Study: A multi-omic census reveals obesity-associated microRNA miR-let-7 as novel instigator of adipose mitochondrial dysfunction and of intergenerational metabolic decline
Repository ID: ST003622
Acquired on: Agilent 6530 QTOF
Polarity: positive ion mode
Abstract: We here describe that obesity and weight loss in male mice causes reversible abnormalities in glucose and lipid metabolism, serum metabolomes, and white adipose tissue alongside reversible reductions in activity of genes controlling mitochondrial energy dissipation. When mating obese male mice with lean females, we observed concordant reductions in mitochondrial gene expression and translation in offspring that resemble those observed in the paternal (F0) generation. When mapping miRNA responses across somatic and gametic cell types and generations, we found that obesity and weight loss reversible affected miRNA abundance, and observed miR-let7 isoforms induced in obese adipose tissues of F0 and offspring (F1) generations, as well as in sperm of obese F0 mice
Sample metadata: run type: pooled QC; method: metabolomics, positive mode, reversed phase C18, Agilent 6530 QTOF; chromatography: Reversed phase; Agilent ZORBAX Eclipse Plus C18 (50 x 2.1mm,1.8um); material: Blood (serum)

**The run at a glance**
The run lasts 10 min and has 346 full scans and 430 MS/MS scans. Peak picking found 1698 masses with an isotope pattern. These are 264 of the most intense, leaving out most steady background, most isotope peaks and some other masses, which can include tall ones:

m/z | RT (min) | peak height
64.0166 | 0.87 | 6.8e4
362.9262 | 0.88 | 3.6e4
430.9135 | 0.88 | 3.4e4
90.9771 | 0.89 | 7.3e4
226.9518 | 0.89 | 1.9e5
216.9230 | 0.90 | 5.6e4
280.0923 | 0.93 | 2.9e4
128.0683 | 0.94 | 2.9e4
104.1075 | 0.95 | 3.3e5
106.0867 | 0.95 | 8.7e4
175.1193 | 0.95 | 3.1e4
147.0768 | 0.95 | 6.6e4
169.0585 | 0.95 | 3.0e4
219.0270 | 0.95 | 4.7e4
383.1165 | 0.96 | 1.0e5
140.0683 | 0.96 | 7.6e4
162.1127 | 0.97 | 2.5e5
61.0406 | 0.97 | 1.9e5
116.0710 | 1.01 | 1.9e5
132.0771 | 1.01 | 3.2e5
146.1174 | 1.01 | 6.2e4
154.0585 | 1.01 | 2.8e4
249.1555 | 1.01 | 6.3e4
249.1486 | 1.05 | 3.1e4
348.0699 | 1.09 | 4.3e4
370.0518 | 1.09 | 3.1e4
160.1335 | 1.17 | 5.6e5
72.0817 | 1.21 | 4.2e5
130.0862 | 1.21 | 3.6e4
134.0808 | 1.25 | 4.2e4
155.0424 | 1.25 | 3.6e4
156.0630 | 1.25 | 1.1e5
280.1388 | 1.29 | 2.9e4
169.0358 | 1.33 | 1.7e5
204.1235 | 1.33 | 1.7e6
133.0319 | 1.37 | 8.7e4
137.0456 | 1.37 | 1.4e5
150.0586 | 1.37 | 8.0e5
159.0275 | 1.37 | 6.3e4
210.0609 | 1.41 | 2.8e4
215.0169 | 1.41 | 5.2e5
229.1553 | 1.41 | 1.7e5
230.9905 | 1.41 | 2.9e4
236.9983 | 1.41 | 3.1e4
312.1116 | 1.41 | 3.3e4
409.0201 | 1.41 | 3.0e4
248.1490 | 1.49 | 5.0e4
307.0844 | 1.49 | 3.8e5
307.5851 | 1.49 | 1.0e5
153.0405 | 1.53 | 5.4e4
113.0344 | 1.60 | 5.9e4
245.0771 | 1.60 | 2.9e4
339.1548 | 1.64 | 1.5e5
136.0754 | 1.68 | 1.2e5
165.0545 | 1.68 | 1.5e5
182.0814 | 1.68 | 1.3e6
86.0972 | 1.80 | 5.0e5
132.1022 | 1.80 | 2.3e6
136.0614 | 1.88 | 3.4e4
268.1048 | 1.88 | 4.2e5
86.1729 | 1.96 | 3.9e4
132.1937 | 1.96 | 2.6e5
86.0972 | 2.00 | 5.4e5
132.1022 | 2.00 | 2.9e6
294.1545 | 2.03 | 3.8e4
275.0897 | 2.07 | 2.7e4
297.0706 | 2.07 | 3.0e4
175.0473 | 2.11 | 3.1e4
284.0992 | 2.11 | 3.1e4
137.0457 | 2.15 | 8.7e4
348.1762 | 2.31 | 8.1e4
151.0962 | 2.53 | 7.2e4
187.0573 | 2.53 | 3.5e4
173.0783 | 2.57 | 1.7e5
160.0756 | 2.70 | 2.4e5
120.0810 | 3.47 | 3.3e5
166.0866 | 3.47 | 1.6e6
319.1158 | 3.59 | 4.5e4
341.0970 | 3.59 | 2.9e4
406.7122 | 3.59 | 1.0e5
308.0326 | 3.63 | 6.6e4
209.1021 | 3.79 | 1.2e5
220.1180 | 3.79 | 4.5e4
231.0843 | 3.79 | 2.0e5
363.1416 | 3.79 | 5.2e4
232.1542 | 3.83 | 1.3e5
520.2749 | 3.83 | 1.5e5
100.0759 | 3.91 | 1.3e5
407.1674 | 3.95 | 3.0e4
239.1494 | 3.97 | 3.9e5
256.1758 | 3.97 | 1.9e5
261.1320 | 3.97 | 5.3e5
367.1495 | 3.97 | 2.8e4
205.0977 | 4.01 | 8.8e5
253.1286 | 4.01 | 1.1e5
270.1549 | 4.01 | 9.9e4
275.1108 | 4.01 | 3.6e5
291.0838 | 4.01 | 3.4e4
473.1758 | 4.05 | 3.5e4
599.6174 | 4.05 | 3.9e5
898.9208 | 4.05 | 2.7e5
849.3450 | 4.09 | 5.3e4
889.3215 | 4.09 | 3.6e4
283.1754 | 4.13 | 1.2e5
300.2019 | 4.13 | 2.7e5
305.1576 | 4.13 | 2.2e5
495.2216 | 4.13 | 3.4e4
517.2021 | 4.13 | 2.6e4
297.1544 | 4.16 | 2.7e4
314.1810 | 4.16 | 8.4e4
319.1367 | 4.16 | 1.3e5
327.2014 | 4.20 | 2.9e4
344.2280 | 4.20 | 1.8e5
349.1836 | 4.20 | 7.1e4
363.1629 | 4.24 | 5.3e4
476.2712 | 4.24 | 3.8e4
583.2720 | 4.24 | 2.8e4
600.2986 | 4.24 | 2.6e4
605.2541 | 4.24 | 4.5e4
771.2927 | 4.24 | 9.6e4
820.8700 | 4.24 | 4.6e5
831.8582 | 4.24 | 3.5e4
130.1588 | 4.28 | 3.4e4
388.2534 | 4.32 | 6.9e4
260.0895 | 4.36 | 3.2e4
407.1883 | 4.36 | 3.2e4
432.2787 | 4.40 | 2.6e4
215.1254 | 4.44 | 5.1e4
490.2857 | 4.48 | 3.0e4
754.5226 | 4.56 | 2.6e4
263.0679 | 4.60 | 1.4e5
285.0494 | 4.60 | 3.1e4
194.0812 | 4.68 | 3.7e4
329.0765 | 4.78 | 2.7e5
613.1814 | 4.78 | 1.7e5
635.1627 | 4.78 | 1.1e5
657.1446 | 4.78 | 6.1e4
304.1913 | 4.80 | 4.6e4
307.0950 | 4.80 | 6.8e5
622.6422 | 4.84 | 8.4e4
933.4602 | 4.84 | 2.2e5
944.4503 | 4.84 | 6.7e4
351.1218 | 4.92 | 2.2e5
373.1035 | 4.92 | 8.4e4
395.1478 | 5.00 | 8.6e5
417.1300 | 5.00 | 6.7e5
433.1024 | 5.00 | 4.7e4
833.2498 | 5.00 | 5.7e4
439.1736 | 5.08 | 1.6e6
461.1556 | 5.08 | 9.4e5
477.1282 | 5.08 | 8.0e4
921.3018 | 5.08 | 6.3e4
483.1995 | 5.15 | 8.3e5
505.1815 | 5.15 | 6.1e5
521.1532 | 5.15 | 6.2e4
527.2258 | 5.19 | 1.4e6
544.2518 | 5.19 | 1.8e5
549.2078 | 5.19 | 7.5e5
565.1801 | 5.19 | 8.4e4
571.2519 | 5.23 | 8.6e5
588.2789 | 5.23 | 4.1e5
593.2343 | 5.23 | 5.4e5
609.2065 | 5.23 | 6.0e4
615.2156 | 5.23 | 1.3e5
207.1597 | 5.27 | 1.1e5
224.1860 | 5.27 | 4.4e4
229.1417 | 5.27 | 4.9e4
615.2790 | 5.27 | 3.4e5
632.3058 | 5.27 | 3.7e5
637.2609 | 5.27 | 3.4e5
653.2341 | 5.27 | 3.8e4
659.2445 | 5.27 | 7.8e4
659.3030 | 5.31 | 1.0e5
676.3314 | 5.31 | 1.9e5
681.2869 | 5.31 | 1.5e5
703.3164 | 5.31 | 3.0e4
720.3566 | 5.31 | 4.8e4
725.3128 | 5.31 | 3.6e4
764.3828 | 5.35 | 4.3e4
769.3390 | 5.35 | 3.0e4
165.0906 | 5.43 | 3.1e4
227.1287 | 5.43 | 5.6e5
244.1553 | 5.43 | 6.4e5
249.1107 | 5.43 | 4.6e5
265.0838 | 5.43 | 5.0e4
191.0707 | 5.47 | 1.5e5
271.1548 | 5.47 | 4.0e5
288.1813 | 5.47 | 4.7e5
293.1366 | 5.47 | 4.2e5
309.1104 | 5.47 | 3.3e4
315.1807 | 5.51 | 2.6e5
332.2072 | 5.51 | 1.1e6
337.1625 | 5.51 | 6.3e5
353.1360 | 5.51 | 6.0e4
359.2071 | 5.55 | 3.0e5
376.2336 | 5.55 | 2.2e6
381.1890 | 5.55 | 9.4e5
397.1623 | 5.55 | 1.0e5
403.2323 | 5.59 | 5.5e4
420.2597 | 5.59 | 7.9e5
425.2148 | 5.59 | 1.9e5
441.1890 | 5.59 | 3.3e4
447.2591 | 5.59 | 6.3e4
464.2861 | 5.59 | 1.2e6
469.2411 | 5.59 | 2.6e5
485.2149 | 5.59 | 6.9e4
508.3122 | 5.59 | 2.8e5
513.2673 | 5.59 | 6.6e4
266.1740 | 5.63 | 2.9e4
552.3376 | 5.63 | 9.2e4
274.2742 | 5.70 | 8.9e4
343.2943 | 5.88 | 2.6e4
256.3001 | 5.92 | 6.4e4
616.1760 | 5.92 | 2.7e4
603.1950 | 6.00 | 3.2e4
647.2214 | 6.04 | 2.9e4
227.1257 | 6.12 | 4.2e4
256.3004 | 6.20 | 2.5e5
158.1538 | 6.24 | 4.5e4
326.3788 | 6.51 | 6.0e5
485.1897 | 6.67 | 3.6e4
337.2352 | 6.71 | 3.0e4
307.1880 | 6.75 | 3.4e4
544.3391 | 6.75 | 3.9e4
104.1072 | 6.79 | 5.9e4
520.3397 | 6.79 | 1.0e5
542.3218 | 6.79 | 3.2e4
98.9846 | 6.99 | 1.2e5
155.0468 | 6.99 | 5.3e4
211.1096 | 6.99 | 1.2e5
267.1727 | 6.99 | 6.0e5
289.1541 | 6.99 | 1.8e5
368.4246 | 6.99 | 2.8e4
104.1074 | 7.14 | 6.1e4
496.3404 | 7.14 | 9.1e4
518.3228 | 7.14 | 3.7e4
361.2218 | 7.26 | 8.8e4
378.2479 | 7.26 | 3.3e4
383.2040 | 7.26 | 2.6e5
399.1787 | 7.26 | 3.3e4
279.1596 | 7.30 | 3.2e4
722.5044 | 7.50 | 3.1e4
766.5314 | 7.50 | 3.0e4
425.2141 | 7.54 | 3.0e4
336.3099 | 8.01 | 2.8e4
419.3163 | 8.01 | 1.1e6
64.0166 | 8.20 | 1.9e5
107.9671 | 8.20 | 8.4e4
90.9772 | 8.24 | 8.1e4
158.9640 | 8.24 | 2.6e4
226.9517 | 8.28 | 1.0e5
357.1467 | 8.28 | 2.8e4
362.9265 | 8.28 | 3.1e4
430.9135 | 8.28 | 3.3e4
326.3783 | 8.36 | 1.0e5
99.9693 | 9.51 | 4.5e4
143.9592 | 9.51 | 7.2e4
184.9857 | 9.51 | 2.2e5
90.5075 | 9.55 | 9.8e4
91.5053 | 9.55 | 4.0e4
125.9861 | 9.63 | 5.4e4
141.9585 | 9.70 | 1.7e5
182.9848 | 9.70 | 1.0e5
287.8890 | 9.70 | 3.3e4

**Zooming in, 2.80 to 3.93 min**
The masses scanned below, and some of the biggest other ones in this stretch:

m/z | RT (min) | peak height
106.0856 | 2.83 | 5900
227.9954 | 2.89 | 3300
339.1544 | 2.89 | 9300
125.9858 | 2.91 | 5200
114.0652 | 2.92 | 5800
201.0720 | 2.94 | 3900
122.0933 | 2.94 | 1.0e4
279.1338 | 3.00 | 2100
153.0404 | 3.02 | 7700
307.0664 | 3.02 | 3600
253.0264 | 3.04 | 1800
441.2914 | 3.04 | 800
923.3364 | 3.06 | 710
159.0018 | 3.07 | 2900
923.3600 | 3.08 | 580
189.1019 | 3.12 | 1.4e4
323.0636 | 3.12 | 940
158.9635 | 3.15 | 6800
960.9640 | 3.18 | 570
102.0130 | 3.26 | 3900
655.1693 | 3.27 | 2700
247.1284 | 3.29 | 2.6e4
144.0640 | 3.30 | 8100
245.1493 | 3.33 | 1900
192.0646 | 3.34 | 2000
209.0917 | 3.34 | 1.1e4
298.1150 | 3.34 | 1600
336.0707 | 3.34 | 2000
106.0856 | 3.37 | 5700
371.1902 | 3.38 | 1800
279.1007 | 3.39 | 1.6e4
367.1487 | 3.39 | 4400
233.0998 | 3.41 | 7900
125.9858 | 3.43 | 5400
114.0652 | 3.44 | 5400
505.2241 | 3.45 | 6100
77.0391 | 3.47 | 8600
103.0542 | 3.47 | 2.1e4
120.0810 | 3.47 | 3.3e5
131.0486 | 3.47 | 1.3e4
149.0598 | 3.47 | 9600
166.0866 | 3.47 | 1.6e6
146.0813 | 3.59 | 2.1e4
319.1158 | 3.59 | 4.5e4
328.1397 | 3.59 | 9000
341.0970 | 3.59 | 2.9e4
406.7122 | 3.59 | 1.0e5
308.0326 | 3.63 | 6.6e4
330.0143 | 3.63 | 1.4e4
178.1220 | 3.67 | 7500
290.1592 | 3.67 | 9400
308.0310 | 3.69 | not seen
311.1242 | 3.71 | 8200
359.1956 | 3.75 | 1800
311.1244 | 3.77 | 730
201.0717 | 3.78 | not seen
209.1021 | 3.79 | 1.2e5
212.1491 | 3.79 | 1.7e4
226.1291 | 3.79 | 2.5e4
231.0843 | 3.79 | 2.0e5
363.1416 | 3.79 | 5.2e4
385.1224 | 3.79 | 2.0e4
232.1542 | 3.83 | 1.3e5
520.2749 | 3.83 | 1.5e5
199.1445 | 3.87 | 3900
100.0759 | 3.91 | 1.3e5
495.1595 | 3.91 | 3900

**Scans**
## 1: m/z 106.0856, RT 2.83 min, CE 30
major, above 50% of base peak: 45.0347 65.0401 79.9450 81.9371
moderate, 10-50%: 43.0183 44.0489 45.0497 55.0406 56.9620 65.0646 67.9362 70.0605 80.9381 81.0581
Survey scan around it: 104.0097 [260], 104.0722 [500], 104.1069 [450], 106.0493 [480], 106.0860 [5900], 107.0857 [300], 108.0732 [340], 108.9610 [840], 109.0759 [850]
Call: Ion formula probably C4H12NO2+. Much of the strong signal is not assigned to this ion.

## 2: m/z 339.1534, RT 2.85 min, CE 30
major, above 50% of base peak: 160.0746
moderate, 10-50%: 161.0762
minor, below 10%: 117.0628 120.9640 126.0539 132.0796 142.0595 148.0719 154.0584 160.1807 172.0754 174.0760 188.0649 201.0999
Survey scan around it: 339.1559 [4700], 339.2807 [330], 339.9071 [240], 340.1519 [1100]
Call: C16H23N2O6+; most likely C16H22N2O6 as [M+H]+. No structure assigned.
Ranked candidates for C16H22N2O6 [M+H]+:
  OCC1OC(NCCc2c[nH]c3ccc(O)cc23)C(O)C(O)C1O (in silico) 0.08
  O=CC(NCCc1c[nH]c2ccc(O)cc12)C(O)C(O)C(O)CO (in silico) 0.06
  Desoxyfructo-serotonin, O=C(CNCCc1c[nH]c2ccc(O)cc12)C(O)C(O)C(O)CO 0.03
  other 0.83
Fragment ions:
  174.0760 C7H12NO4+ (loss of C9H11NO2)
  160.0746 C10H10NO+ (loss of C6H13NO5)
  132.0796 C9H10N+
  126.0539 C6H8NO2+

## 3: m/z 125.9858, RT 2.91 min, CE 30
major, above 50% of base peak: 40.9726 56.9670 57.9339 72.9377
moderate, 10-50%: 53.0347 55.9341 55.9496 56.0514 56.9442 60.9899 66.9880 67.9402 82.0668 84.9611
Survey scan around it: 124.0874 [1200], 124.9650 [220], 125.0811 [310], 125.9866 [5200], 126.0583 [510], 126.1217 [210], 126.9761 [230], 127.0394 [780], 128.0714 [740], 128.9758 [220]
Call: Formula: undetermined. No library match.

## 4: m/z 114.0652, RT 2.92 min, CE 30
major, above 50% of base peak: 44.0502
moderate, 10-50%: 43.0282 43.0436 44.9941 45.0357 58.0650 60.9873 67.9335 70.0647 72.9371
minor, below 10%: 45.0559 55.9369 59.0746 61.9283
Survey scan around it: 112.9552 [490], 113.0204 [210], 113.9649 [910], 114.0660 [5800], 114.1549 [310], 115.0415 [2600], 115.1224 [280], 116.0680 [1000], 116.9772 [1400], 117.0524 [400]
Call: C4H8N3O+; most likely C4H7N3O as [M+H]+. No structure assigned.

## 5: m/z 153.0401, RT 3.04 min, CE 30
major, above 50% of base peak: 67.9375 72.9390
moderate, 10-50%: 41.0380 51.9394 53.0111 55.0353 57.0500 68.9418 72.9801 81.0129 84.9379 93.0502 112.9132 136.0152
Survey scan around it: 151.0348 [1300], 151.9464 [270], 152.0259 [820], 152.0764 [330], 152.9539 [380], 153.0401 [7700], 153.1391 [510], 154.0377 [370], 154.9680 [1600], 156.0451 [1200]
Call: Ion formula probably C5H5N4O2+. Much of the strong signal is not assigned to this ion.

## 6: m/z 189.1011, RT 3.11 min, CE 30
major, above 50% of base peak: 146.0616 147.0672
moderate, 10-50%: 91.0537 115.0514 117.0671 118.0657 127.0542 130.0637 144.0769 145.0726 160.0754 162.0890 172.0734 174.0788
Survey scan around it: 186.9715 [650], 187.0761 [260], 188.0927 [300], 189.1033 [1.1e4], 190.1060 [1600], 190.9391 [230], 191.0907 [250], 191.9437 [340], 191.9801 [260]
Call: C11H13N2O+; most likely C11H12N2O as [M+H]+. No structure assigned. A better scan would help confirm this.
Fragment ions:
  160.0754 C10H10NO+ (loss of CH3N)
  127.0542 C10H7+ (loss of CH6N2O)
  118.0657 C8H8N+ (loss of C3H5NO)
  91.0537 C7H7+ (loss of C4H6N2O)

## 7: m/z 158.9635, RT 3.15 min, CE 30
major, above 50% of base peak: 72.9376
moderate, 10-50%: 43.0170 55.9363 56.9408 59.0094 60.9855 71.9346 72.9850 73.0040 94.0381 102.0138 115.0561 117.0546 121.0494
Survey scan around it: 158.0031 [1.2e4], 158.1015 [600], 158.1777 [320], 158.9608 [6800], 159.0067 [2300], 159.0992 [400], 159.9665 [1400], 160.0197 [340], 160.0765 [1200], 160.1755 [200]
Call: Formula: undetermined. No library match.

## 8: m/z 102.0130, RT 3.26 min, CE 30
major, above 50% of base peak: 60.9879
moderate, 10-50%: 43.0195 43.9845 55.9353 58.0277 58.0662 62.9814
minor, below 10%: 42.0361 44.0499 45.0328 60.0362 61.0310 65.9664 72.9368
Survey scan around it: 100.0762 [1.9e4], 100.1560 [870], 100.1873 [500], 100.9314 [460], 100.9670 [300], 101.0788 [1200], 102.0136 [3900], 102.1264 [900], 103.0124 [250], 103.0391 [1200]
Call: Formula: undetermined. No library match.

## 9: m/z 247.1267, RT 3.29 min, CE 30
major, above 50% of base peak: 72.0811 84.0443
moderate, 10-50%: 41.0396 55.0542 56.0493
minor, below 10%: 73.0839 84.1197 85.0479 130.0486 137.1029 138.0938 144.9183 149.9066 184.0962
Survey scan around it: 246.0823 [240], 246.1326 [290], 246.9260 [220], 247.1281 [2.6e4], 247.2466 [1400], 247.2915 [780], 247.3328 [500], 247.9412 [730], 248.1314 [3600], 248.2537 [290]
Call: [M+H]+ of C10H18N2O5; best candidate, uncertain: gamma-glutamylvaline, CC(C)C(NC(=O)CCC(N)C(=O)O)C(=O)O. Likely class: Carboxylic acids and derivatives.
Ranked candidates for C10H18N2O5 [M+H]+:
  gamma-glutamylvaline, CC(C)C(NC(=O)CCC(N)C(=O)O)C(=O)O 0.68
  other 0.32
Fragment ions:
  84.0443 C4H6NO+ (loss of C6H13NO4)
  72.0811 C4H10N+ (loss of C6H9NO5)
  56.0493 C3H6N+ (loss of C7H13NO5)
  55.0542 C4H7+ (loss of C6H12N2O5)
  41.0396 C3H5+

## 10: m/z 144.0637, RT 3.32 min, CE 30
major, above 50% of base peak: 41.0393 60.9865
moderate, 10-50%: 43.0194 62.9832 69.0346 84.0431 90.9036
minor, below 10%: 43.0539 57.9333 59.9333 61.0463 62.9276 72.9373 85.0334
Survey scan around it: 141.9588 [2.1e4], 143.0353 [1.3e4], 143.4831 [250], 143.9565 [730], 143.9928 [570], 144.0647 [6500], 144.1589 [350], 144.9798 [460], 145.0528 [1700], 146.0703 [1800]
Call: Mass differences fit C2H4O2 to 84.0431. By mass alone: 43.0539 C3H7+. Formula: undetermined. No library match.

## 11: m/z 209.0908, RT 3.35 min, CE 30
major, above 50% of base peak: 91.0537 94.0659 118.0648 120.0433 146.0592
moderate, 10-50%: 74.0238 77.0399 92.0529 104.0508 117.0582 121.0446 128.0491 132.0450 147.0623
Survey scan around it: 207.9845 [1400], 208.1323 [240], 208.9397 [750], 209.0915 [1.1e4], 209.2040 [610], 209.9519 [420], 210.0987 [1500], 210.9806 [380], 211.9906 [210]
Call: Kynurenine, C10H12N2O3, [M+H]+, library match (level 2). SMILES Nc1ccccc1C(=O)CC(N)C(=O)O. Class: Organooxygen compounds.
Fragment ions:
  146.0592 C9H8NO+ (loss of CH5NO2)
  132.0450 C8H6NO+ (loss of C2H7NO2)
  128.0491 C9H6N+
  120.0433 C7H6NO+ (loss of C3H7NO2)
  118.0648 C8H8N+ (loss of C2H5NO3)
  104.0508 C7H6N+ (loss of C3H7NO3)
  94.0659 C6H8N+ (loss of C4H5NO3)
  91.0537 C7H7+ (loss of C3H6N2O3)
  74.0238 C2H4NO2+ (loss of C8H9NO)

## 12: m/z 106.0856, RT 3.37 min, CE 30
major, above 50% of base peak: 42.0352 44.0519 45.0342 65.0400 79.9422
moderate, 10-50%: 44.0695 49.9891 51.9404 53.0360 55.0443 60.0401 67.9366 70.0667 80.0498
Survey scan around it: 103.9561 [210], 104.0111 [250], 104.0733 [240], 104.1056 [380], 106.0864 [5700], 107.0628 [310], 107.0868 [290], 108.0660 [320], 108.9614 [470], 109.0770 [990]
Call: Ion formula probably C4H12NO2+. Much of the strong signal is not assigned to this ion.

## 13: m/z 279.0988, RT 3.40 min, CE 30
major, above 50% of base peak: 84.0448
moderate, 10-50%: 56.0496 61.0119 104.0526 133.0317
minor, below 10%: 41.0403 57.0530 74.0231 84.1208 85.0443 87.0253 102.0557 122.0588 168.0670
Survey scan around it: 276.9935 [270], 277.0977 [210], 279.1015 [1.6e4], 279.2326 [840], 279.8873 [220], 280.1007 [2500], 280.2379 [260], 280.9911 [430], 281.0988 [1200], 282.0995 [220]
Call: [M+H]+ of C10H18N2O5S; probably gamma-Glutamylmethionine, CSCCC(NC(=O)CCC(N)C(=O)O)C(=O)O or a near isomer. Likely class: Carboxylic acids and derivatives.
Ranked candidates for C10H18N2O5S [M+H]+:
  gamma-Glutamylmethionine, CSCCC(NC(=O)CCC(N)C(=O)O)C(=O)O 0.36
  other 0.64
Fragment ions:
  133.0317 C5H9O2S+ (loss of C5H10N2O3)
  122.0588 C7H8NO+
  104.0526 C4H10NS+ (loss of C6H9NO5)
  102.0557 C4H8NO2+ (loss of C6H11NO3S)
  87.0253 C4H7S+ (loss of C6H12N2O5)
  84.0448 C4H6NO+ (loss of C6H13NO4S)
  61.0119 C2H5S+
  56.0496 C3H6N+

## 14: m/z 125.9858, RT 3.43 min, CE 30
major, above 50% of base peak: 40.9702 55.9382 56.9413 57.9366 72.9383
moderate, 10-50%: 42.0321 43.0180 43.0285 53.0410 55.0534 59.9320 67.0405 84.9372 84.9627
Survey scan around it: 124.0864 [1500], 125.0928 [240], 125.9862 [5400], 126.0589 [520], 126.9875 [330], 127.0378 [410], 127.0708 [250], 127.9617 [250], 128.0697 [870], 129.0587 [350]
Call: Formula: undetermined. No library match.

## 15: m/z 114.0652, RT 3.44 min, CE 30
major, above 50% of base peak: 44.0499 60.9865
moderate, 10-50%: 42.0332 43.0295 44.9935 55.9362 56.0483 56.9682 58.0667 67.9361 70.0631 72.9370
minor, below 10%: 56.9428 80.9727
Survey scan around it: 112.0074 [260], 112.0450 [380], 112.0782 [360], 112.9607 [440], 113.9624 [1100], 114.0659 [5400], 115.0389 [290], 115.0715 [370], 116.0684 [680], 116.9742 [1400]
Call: Ion formula probably C4H8N3O+. Much of the strong signal is not assigned to this ion.

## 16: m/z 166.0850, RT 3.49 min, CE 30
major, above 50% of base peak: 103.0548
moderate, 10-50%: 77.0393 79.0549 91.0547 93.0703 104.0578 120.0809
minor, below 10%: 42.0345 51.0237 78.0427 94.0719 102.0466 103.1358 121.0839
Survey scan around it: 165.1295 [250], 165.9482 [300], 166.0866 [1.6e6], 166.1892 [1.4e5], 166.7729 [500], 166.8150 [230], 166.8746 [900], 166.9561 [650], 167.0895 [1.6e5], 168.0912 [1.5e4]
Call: Level 2: Phenylalanine | C9H11NO2 | [M+H]+ | NC(Cc1ccccc1)C(=O)O. (Organic acids and derivatives > Carboxylic acids and derivatives).
Fragment ions:
  120.0809 C8H10N+ phenylalanine immonium
  103.0548 C8H7+ (loss of CH5NO2)
  93.0703 C7H9+ (loss of C2H3NO2)
  91.0547 C7H7+ benzyl/tropylium
  79.0549 C6H7+ (loss of C3H5NO2)
  77.0393 C6H5+ phenyl

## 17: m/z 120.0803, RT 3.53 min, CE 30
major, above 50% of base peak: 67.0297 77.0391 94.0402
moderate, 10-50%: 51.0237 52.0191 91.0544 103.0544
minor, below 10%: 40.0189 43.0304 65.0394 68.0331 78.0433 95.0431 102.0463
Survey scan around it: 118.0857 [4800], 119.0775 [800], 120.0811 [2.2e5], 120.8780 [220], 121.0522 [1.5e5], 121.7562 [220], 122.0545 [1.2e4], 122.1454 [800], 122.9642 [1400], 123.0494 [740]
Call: Appears at about the same time as scan 16, whose fragments include this mass, so it may be a piece broken off in the ion source. From this scan alone: Composition C8H10N+; not identified further. Much of the strong signal is not assigned to this ion.

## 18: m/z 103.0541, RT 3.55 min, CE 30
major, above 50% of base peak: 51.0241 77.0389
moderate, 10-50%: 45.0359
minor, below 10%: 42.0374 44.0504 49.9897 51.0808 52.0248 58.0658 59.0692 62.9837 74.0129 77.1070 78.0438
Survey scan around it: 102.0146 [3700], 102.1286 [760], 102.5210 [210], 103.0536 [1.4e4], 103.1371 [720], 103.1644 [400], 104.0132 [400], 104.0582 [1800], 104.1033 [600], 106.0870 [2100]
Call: Comes out with scan 16, whose fragments include this mass, so it may be a piece broken off in the ion source. From this scan alone: Composition C8H7+; not identified further. A better scan would help confirm this.
Fragment ions:
  77.0389 C6H5+ (loss of C2H2)
  51.0241 C4H3+ (loss of C4H4)

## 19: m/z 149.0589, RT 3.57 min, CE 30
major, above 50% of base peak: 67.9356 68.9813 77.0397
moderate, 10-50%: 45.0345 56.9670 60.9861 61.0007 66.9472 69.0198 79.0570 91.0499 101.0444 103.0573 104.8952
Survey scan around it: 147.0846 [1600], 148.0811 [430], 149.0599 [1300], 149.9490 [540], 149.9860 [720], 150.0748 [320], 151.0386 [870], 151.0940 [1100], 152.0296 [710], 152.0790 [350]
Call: Ion formula probably C9H9O2+. Much of the strong signal is not assigned to this ion.

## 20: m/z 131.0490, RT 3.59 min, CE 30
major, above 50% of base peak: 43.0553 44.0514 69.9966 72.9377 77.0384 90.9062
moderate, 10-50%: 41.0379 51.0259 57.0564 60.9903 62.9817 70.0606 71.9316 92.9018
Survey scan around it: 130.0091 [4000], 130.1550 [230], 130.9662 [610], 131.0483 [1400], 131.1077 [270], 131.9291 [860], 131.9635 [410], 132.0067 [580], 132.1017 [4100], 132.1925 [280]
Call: Ion formula probably C9H7O+. Another ion of the same compound would help confirm this. Much of the strong signal is not assigned to this ion.

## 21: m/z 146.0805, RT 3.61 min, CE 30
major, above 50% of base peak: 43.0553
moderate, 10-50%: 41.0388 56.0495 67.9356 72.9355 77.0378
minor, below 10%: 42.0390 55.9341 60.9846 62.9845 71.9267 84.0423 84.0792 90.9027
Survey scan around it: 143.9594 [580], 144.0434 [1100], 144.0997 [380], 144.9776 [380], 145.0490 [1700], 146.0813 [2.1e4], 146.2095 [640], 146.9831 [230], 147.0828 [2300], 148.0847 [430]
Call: Ion formula probably C6H12NO3+. This spectrum alone may not be enough to confirm it.
Fragment ions:
  56.0495 C3H6N+ (loss of C3H6O3)
  43.0553 C3H7+ (loss of C3H5NO3)
  41.0388 C3H5+ (loss of C3H7NO3)

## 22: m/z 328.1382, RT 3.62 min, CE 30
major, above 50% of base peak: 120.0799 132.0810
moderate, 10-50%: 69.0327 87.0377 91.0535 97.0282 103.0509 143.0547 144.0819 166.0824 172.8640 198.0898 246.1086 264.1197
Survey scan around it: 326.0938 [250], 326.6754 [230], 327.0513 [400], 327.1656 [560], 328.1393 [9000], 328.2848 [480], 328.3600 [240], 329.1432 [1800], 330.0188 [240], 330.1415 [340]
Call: Ion formula probably C15H22NO7+. This spectrum alone may not be enough to confirm it.
Fragment ions:
  198.0898 C13H12NO+
  144.0819 C10H10N+ (loss of C5H12O7)
  132.0810 C9H10N+ (loss of C6H12O7)
  120.0799 C8H10N+
  97.0282 C5H5O2+
  91.0535 C7H7+
  69.0327 C4H5O+

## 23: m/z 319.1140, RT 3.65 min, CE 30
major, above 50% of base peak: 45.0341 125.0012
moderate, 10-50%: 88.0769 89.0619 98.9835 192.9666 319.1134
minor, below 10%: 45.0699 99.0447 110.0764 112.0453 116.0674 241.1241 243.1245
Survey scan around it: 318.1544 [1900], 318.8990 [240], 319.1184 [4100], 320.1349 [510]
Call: By mass alone: 99.0447 C5H7O2+, 88.0769 C4H10NO+, 45.0699 C3H9+, 45.0341 C2H5O+. Formula: undetermined. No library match.

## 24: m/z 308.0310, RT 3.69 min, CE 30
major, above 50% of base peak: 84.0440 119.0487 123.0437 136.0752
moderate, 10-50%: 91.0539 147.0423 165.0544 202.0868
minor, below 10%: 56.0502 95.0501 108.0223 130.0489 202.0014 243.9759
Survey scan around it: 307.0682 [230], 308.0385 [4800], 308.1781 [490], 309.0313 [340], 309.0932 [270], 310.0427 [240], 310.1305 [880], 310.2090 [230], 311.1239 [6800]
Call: By mass alone: 95.0501 C6H7O+, 91.0539 C7H7+, 84.0440 C4H6NO+. Candidate ion formulas, none certain: C12H10N3O5S+, score 0.12. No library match.

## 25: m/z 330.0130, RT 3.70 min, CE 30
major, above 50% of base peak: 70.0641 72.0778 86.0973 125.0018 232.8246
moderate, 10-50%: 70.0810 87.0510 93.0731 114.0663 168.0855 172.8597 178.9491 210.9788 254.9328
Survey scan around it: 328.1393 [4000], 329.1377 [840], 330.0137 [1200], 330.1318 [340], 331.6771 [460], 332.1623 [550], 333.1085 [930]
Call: By mass alone: 86.0973 C5H12N+, 70.0641 C4H8N+. Formula: undetermined. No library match.

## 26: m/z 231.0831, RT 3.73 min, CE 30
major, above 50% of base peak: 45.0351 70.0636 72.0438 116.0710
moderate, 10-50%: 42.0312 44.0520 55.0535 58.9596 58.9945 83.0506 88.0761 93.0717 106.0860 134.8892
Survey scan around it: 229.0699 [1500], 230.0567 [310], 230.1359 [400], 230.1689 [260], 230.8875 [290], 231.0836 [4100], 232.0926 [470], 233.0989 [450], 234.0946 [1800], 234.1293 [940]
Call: By mass alone: 72.0438 C3H6NO+, 55.0535 C4H7+. Formula: undetermined. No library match.

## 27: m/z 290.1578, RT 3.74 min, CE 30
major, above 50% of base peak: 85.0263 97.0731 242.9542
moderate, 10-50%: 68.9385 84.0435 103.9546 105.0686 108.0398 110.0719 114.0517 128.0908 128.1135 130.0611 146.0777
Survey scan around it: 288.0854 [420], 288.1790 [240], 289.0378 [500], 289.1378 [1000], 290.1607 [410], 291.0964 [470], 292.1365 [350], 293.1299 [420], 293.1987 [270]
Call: Ion formula probably C13H24NO6+. This spectrum alone may not be enough to confirm it. Much of the strong signal is not assigned to this ion.

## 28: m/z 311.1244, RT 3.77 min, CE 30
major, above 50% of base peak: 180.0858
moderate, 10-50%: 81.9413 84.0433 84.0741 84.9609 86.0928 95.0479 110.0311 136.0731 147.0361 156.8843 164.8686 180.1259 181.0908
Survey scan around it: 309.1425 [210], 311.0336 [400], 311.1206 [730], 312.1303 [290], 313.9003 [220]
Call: Ion formula probably C14H19N2O6+. A better scan would help confirm this.
Ranked candidates for C14H18N2O6 [M+H]+:
  Glutamyltyrosine, NC(CCC(=O)NC(Cc1ccc(O)cc1)C(=O)O)C(=O)O 0.13
  alpha-Glutamyl-Tyrosine, NC(CCC(=O)O)C(=O)NC(Cc1ccc(O)cc1)C(=O)O 0.10
  other 0.77
Fragment ions:
  180.0858 C6H14NO5+ (loss of C8H5NO)
  95.0479 C6H7O+
  84.0433 C4H6NO+

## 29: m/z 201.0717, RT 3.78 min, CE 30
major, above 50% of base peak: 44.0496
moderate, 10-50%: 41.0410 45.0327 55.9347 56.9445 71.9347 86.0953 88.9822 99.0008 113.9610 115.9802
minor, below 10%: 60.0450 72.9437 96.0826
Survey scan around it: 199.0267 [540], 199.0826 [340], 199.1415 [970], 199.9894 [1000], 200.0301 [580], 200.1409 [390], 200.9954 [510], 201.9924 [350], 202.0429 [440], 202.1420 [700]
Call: By mass alone: 60.0450 C2H6NO+, 45.0327 C2H5O+. Formula: undetermined. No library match.

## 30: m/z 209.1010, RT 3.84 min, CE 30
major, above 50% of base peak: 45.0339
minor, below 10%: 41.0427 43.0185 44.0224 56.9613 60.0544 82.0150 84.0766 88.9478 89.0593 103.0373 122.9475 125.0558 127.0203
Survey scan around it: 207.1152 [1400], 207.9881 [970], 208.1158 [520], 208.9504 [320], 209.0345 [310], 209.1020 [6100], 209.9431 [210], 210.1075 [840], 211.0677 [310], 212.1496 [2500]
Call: Candidate ion formulas, none certain: C8H17O6+, score 0.87. The first would be C8H16O6 as [M+H]+. Assuming C8H17O6+: fragment formulas: 89.0593 C4H9O2+, 45.0339 C2H5O+. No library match.

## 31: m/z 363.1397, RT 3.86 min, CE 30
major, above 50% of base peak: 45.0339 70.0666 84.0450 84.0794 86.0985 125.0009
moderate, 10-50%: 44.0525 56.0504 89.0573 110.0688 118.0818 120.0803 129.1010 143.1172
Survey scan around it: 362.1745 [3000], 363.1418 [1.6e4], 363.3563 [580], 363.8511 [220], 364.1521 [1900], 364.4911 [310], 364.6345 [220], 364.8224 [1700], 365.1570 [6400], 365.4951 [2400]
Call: By mass alone: 84.0450 C4H6NO+, 56.0504 C3H6N+, 45.0339 C2H5O+. Formula: undetermined. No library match.

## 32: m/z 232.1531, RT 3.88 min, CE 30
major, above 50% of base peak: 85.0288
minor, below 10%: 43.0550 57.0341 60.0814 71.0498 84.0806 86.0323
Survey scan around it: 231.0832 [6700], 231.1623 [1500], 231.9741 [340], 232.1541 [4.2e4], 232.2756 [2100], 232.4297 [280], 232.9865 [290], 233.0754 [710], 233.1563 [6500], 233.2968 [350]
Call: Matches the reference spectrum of CAR 4:0: C11H21NO4, ion [M+H]+. Compound class: acylcarnitine.
Fragment ions:
  85.0288 C4H5O2+ (loss of C7H17NO2)
  71.0498 C4H7O+ (loss of C7H15NO3)
  60.0814 C3H10N+ (loss of C8H12O4)
  57.0341 C3H5O+ (loss of C8H17NO3)
  43.0550 C3H7+ (loss of C8H15NO4)

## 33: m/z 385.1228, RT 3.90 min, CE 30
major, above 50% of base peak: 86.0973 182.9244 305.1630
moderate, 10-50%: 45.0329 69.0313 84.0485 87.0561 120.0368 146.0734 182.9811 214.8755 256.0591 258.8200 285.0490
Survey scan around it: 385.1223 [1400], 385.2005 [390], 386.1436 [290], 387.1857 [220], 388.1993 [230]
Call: By mass alone: 87.0561 C3H7N2O+, 86.0973 C5H12N+, 45.0329 C2H5O+. Formula: undetermined. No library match.

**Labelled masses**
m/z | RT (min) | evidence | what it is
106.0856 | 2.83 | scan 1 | tentatively C4H12NO2+ (the spectrum may be mixed)
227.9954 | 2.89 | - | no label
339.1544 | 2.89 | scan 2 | probably C16H22N2O6 [M+H]+
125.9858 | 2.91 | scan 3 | no label
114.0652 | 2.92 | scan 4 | probably C4H7N3O [M+H]+
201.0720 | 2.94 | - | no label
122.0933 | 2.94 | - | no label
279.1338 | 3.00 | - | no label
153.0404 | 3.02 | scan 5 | tentatively C5H5N4O2+ (the spectrum may be mixed)
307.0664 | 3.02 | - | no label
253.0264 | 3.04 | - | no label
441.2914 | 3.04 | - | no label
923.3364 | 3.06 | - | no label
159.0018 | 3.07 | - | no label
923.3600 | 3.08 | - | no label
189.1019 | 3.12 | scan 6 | probably C11H12N2O [M+H]+
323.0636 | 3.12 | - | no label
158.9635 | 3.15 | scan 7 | no label
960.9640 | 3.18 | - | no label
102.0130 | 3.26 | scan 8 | no label
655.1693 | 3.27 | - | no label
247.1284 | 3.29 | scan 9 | tentatively gamma-glutamylvaline, C10H18N2O5 [M+H]+
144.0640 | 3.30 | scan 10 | no label
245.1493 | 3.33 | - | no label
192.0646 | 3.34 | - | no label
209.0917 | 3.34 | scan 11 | putatively Kynurenine, C10H12N2O3 [M+H]+
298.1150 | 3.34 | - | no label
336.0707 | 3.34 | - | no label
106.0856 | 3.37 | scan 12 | tentatively C4H12NO2+ (the spectrum may be mixed)
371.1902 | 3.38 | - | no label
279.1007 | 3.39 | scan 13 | likely gamma-Glutamylmethionine or an isomer, C10H18N2O5S [M+H]+
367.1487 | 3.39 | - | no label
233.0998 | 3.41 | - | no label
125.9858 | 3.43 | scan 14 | no label
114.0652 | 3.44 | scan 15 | tentatively C4H8N3O+ (the spectrum may be mixed)
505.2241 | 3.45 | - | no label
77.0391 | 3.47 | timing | probably an in-source fragment of the molecule that gives 166.0866 (putatively Phenylalanine)
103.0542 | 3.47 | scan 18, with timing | C8H7+, probably an in-source fragment of the molecule that gives 166.0866 (putatively Phenylalanine)
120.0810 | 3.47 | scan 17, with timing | C8H10N+, probably an in-source fragment of the molecule that gives 166.0866 (putatively Phenylalanine)
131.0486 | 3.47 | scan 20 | tentatively C9H7O+ (the spectrum may be mixed)
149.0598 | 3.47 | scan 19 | tentatively C9H9O2+ (the spectrum may be mixed)
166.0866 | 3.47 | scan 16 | putatively Phenylalanine, C9H11NO2 [M+H]+
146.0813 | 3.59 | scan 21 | tentatively C6H12NO3+
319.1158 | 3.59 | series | probably a PEG-type polymer or detergent, in a series 44.026 Da apart in neutral mass
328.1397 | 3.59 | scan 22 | tentatively C15H22NO7+
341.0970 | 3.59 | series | probably a PEG-type polymer or detergent, in a series 44.026 Da apart in neutral mass
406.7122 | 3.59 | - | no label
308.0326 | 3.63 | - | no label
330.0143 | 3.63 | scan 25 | no label
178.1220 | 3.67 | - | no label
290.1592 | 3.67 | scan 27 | tentatively C13H24NO6+ (the spectrum may be mixed)
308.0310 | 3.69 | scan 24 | no label
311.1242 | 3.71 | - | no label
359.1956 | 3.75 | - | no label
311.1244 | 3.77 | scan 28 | tentatively C14H19N2O6+
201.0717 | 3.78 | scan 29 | no label
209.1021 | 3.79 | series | probably a PEG-type polymer or detergent, in a series 44.026 Da apart in neutral mass
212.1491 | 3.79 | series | probably a PEG-type polymer or detergent, in a series 44.026 Da apart in neutral mass
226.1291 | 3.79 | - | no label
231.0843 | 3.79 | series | probably a PEG-type polymer or detergent, in a series 44.026 Da apart in neutral mass
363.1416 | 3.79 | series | probably a PEG-type polymer or detergent, in a series 44.026 Da apart in neutral mass
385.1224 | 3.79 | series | probably a PEG-type polymer or detergent, in a series 44.026 Da apart in neutral mass
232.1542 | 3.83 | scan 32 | putatively CAR 4:0, C11H21NO4 [M+H]+
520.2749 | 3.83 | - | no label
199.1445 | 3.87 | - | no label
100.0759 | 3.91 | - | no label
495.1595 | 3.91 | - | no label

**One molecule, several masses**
- At 3.47 min, 4 masses probably come from one molecule, putatively Phenylalanine (C9H11NO2): 166.0866 [M+H]+, 77.0391 fragment, 103.0542 fragment and 120.0810 fragment.